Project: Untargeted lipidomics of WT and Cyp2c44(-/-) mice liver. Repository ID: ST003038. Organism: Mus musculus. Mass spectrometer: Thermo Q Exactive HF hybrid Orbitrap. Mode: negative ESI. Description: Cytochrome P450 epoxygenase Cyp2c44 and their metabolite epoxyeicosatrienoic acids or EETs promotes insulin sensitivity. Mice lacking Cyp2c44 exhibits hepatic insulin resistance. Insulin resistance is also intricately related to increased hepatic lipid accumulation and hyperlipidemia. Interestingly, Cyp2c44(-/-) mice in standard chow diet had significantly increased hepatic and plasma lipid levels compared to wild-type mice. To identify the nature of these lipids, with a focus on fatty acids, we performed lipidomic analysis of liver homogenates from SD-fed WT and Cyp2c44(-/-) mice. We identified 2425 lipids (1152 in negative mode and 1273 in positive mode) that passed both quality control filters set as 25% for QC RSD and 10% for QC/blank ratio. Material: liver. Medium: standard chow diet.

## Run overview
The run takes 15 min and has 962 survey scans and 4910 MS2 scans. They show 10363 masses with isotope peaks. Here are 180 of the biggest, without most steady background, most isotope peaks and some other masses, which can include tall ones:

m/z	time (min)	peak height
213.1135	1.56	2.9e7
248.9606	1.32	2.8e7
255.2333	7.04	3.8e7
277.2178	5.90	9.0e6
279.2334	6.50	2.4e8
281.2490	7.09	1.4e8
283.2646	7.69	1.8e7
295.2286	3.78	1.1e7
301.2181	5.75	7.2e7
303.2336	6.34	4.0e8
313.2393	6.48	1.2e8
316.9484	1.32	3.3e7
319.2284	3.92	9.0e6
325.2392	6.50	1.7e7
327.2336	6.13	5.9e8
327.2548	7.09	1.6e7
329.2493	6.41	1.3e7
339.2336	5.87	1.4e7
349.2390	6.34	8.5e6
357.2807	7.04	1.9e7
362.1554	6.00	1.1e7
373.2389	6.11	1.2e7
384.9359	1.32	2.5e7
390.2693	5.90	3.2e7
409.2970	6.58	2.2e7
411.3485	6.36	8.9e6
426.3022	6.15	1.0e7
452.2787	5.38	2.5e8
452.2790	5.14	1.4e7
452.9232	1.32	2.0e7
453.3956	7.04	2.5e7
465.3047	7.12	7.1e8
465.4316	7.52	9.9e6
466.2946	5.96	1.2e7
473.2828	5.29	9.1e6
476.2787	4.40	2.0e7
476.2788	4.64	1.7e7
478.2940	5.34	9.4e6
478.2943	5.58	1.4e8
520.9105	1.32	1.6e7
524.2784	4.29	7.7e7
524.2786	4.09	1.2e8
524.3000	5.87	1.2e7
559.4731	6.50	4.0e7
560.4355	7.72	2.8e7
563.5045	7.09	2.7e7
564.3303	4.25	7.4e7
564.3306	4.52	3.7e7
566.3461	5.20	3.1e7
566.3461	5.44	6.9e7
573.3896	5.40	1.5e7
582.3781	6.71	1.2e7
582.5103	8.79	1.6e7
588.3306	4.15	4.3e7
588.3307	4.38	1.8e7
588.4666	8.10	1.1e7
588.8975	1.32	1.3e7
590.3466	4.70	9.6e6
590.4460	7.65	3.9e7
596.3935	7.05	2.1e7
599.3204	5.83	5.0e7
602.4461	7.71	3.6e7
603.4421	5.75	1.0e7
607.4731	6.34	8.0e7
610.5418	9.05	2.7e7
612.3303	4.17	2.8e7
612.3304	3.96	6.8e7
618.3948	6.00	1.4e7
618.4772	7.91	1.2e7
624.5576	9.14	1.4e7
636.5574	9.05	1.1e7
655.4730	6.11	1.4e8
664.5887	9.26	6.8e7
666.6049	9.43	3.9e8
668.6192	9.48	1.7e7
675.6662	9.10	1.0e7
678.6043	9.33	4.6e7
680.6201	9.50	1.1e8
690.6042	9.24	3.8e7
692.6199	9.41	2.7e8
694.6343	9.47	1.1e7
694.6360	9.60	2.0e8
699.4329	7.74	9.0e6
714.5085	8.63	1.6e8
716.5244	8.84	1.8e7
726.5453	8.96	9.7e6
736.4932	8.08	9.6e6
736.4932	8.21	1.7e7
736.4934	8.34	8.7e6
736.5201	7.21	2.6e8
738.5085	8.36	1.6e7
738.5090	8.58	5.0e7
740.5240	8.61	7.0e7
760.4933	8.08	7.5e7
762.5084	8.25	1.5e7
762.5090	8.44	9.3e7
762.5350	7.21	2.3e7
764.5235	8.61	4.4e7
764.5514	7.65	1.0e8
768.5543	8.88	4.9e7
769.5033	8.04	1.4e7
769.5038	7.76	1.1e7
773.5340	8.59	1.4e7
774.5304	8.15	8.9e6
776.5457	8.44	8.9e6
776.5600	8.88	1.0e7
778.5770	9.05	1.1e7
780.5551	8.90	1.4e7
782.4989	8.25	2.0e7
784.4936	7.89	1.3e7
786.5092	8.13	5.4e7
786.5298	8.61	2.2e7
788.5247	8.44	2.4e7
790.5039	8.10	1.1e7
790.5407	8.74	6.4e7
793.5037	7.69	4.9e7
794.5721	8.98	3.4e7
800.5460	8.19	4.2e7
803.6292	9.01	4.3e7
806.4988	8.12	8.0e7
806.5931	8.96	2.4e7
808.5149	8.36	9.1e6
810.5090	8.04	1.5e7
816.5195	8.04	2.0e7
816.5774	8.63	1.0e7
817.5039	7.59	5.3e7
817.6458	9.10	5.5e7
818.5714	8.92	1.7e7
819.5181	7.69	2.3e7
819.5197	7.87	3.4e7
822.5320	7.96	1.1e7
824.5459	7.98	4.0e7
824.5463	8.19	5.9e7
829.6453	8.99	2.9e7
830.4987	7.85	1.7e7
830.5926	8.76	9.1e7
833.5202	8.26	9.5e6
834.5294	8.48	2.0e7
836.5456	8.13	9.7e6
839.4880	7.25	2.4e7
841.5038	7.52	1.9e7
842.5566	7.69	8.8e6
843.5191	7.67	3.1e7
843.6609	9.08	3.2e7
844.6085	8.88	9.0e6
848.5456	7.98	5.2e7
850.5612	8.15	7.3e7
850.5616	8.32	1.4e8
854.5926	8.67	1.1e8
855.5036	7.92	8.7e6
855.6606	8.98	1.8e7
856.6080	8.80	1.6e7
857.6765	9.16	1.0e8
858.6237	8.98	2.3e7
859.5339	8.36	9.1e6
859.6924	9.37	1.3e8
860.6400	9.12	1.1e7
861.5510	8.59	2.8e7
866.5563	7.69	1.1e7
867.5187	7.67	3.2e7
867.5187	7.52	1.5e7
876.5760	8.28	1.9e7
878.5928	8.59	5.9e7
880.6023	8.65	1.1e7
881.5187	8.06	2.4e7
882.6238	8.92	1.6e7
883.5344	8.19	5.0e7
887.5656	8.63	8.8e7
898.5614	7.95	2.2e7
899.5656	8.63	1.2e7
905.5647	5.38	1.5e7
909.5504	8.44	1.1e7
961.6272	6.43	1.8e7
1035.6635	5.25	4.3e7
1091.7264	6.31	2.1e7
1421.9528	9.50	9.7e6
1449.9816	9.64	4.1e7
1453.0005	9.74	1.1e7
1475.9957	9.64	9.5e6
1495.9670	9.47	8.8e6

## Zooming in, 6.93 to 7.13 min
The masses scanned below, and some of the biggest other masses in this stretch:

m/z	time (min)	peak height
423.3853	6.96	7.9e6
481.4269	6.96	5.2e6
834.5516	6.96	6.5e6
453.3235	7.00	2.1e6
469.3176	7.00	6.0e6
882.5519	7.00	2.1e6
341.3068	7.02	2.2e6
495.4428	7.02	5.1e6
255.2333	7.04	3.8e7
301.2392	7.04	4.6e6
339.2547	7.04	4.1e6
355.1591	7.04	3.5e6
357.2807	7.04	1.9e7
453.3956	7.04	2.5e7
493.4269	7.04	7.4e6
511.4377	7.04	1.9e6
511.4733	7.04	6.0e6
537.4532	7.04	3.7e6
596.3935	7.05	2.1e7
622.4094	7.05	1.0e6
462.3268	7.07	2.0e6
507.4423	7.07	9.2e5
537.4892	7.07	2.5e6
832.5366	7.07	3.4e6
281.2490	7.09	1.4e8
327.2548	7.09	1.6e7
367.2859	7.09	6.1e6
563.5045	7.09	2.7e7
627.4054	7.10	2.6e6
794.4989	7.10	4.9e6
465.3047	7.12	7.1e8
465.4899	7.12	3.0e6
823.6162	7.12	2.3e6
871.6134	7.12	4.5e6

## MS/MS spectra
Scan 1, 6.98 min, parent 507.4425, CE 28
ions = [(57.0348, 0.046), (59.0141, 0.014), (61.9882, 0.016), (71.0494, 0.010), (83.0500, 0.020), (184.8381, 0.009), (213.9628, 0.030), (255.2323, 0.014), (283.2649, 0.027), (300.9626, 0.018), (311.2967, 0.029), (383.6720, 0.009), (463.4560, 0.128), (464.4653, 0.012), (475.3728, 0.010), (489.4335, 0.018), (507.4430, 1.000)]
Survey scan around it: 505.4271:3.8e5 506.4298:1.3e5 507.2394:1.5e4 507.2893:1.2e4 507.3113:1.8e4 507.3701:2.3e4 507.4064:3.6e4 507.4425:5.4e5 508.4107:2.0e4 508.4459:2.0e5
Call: Ion formula probably C32H59O4-. Another ion of the same compound would help confirm this.

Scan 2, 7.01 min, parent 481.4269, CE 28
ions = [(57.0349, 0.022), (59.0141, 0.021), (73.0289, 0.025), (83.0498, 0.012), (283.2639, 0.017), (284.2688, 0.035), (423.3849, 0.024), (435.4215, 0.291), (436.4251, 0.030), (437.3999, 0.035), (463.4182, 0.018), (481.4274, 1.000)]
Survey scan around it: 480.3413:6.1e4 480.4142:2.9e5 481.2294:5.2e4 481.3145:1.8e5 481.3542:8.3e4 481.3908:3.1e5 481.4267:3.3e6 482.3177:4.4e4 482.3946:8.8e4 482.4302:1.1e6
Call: The ion is C30H57O4-. Confidence 0.99.
Annotated peaks: m/z 481.4274 C30H57O4- precursor; m/z 463.4182 C30H55O3- loss of H2O; m/z 437.3999 C28H53O3- loss of C2H4O; m/z 435.4215 C29H55O2- loss of CH2O2; m/z 423.3849 C27H51O3- loss of C3H6O; m/z 283.2639 C18H35O2-; m/z 83.0498 C5H7O-; m/z 73.0289 C3H5O2-; m/z 59.0141 C2H3O2-; m/z 57.0349 C3H5O-

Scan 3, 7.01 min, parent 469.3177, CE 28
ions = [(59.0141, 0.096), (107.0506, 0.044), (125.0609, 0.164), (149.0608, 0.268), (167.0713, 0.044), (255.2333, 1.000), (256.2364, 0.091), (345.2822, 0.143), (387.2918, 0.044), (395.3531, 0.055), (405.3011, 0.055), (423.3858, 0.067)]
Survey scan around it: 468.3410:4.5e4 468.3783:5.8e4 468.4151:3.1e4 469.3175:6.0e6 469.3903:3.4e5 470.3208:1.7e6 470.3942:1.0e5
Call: The ion is C26H45O7-. Confidence 0.99.
Annotated peaks: m/z 405.3011 C25H41O4- loss of CH2O2 + H2O; m/z 387.2918 C25H39O3-; m/z 255.2333 C16H31O2-; m/z 167.0713 C9H11O3-; m/z 149.0608 C9H9O2-; m/z 125.0609 C7H9O2-; m/z 107.0506 C7H7O-; m/z 59.0141 C2H3O2-

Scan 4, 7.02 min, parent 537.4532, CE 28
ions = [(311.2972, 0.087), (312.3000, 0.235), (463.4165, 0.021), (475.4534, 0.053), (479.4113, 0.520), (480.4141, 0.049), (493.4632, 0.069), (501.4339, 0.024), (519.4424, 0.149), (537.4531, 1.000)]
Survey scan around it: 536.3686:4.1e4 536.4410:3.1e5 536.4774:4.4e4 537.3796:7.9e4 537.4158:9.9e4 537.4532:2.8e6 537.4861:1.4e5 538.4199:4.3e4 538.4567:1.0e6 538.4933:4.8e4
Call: The ion is C33H61O5-. Confidence 0.99.
Annotated peaks: m/z 537.4531 C33H61O5- precursor; m/z 519.4424 C33H59O4- loss of H2O; m/z 501.4339 C33H57O3- loss of 2 H2O; m/z 493.4632 C32H61O3- loss of CO2; m/z 479.4113 C30H55O4- loss of C3H6O; m/z 475.4534 C32H59O2- loss of CH2O3; m/z 463.4165 C30H55O3- loss of C3H6O2; m/z 311.2972 C20H39O2-

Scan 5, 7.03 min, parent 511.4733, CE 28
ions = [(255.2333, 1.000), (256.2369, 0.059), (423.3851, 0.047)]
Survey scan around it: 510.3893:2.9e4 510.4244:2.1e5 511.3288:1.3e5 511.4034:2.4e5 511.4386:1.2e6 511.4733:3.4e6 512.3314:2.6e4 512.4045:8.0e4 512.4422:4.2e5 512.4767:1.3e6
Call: The ion is C32H63O4-. Confidence 0.99.
Annotated peaks: m/z 423.3851 C27H51O3- loss of C5H12O; m/z 255.2333 C16H31O2-

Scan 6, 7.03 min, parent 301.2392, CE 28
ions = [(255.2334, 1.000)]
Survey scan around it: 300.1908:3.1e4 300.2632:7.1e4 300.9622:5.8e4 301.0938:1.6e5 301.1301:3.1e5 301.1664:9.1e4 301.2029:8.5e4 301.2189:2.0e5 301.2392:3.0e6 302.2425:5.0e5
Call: The ion is C17H33O4-. Confidence 1.00.
Annotated peaks: m/z 255.2334 C16H31O2- loss of CH2O2

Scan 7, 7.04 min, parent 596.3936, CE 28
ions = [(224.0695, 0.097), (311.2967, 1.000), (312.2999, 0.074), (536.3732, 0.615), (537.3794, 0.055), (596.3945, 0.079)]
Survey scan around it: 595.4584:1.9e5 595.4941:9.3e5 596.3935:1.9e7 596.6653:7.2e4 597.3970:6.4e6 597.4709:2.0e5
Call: Lipid: LPC 20:0 (C28H58NO7P, [M+HCOO]-). The spectrum gives chain length, not branching or attachment site.
Annotated peaks: m/z 596.3945 C29H59NO9P- precursor; m/z 536.3732 C27H55NO7P- loss of C2H4O2; m/z 311.2967 C20H39O2-; m/z 224.0695 C7H15NO5P-

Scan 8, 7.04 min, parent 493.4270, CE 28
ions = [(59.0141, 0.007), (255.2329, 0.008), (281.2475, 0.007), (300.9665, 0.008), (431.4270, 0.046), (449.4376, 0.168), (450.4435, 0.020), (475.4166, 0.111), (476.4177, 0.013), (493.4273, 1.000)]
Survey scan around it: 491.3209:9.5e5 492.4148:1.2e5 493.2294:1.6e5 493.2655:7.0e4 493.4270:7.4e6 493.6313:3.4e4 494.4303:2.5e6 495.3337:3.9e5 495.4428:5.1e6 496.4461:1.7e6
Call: The ion is C31H57O4-. Confidence 1.00. Likely class: Fatty Acyls.
Annotated peaks: m/z 493.4273 C31H57O4- precursor; m/z 475.4166 C31H55O3- loss of H2O; m/z 449.4376 C30H57O2- loss of CO2; m/z 431.4270 C30H55O- loss of CH2O3; m/z 255.2329 C16H31O2-; m/z 59.0141 C2H3O2-

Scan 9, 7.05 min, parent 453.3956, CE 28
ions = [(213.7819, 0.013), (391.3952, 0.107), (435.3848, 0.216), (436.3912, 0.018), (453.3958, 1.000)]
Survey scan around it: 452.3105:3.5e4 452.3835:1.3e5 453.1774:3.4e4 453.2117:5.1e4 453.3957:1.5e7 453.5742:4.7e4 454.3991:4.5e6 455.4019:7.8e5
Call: The ion is C28H53O4-. Confidence 1.00. Likely class: Fatty Acyls.
Annotated peaks: m/z 453.3958 C28H53O4- precursor; m/z 435.3848 C28H51O3- loss of H2O; m/z 391.3952 C27H51O- loss of CH2O3

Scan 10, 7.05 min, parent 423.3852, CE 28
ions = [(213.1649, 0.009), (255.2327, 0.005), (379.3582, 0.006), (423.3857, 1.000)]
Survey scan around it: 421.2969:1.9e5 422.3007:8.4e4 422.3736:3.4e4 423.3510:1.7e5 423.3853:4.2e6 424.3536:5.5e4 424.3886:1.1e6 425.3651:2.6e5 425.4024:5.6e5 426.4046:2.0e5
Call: The ion is C27H51O3-. Confidence 0.92.
Annotated peaks: m/z 423.3857 C27H51O3- precursor; m/z 379.3582 C25H47O2- loss of C2H4O; m/z 255.2327 C16H31O2-; m/z 213.1649 C16H21-

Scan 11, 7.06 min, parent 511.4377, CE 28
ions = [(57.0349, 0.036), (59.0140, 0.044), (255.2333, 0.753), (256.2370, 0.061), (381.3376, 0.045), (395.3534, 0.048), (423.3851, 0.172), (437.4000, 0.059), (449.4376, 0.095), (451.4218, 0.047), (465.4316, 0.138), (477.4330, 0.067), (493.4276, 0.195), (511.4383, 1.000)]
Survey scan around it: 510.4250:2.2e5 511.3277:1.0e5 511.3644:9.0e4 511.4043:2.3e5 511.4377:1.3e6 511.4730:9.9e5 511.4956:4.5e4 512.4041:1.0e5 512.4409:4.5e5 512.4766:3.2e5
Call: The ion is C31H59O5-. Confidence 0.99.
Annotated peaks: m/z 511.4383 C31H59O5- precursor; m/z 493.4276 C31H57O4- loss of H2O; m/z 465.4316 C30H57O3- loss of CH2O2; m/z 449.4376 C30H57O2- loss of CH2O3; m/z 437.4000 C28H53O3- loss of C3H6O2; m/z 423.3851 C27H51O3- loss of C4H8O2; m/z 395.3534 C25H47O3-; m/z 381.3376 C24H45O3-; m/z 255.2333 C16H31O2-; m/z 59.0140 C2H3O2-; m/z 57.0349 C3H5O-

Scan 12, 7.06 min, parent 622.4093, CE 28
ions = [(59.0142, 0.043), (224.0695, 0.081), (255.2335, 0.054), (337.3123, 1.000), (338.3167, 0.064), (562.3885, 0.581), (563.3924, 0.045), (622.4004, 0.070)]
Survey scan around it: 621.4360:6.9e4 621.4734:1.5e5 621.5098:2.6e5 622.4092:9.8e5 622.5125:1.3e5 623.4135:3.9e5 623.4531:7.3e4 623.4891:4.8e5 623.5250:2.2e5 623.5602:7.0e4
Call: Lipid: LPC 22:1 (C30H60NO7P, [M+HCOO]-). The chain is known only by its carbons and double bonds.
Annotated peaks: m/z 562.3885 C29H57NO7P- loss of C2H4O2; m/z 337.3123 C22H41O2-; m/z 255.2335 C16H31O2-; m/z 224.0695 C7H15NO5P-; m/z 59.0142 C2H3O2-

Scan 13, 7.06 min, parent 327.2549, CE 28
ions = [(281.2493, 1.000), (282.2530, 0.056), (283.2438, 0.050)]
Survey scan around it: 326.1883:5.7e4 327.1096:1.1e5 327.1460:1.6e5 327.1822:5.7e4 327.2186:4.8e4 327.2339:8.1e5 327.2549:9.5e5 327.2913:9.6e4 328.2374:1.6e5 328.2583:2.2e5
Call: The ion is C19H35O4-. Confidence 1.00.
Annotated peaks: m/z 281.2493 C18H33O2- loss of CH2O2

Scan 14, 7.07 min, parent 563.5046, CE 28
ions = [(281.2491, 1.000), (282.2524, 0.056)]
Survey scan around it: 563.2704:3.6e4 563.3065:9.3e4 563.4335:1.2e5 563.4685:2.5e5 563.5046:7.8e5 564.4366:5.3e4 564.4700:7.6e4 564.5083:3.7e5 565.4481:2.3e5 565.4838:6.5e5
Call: The ion is C36H67O4-. Confidence 0.95. Likely class: Fatty Acyls.
Annotated peaks: m/z 281.2491 C18H33O2-

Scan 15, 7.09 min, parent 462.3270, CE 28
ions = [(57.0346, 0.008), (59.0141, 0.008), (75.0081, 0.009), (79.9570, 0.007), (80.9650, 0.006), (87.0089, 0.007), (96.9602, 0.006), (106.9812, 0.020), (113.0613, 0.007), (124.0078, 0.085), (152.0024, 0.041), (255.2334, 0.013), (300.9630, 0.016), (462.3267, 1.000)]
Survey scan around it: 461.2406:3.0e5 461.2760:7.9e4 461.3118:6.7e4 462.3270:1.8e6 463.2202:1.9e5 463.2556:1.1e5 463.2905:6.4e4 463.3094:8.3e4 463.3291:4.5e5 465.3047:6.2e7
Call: Ion C24H48NO5S-, likely [M-H]- of C24H49NO5S; structure open. Confidence 0.96. Likely class: Fatty Acyls.
Possible structures for C24H49NO5S [M-H]- (probability): 0.17 CCCCCCCCCCCCCCCCCCCCC(O)C(=O)NCCS(=O)(=O)O (in silico); 0.83 something else
Annotated peaks: m/z 462.3267 C24H48NO5S- precursor; m/z 255.2334 C16H31O2-; m/z 152.0024 C3H6NO4S-; m/z 124.0078 C2H6NO3S-; m/z 113.0613 C6H9O2-; m/z 106.9812 C2H3O3S-; m/z 96.9602 HO4S-; m/z 87.0089 C3H3O3-; m/z 80.9650 HO3S-; m/z 75.0081 C2H3O3-; m/z 59.0141 C2H3O2-; m/z 57.0346 C3H5O-

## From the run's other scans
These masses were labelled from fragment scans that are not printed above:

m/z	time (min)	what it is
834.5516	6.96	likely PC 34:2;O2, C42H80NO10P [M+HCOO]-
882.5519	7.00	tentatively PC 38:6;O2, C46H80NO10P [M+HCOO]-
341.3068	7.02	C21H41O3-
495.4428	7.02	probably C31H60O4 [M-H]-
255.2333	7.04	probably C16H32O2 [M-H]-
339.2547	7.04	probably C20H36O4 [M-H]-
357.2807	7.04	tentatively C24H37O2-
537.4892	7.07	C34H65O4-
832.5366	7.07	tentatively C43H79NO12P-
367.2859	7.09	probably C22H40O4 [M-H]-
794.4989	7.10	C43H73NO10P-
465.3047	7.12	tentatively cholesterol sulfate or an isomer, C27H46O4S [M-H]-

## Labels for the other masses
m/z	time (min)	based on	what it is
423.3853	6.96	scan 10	C27H51O3-
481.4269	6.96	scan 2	C30H57O4-
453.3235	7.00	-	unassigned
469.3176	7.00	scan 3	C26H45O7-
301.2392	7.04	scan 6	C17H33O4-
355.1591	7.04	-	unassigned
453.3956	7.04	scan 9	C28H53O4-
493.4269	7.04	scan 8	C31H57O4-
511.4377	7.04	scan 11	C31H59O5-
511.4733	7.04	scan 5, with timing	probably [2M-H]- of the molecule that gives 255.2333 (C16H32O2)
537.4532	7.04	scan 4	C33H61O5-
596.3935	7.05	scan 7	LPC 20:0, C28H58NO7P [M+HCOO]-
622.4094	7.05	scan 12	LPC 22:1, C30H60NO7P [M+HCOO]-
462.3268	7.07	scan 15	probably C24H49NO5S [M-H]-
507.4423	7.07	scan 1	tentatively C32H59O4-
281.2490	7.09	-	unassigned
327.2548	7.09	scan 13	C19H35O4-
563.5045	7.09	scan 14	C36H67O4-
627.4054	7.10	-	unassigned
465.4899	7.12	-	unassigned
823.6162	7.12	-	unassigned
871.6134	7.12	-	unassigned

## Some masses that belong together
- At 7.04 min, 2 masses probably come from one molecule, C16H32O2: 255.2333 [M-H]- and 511.4733 [2M-H]-.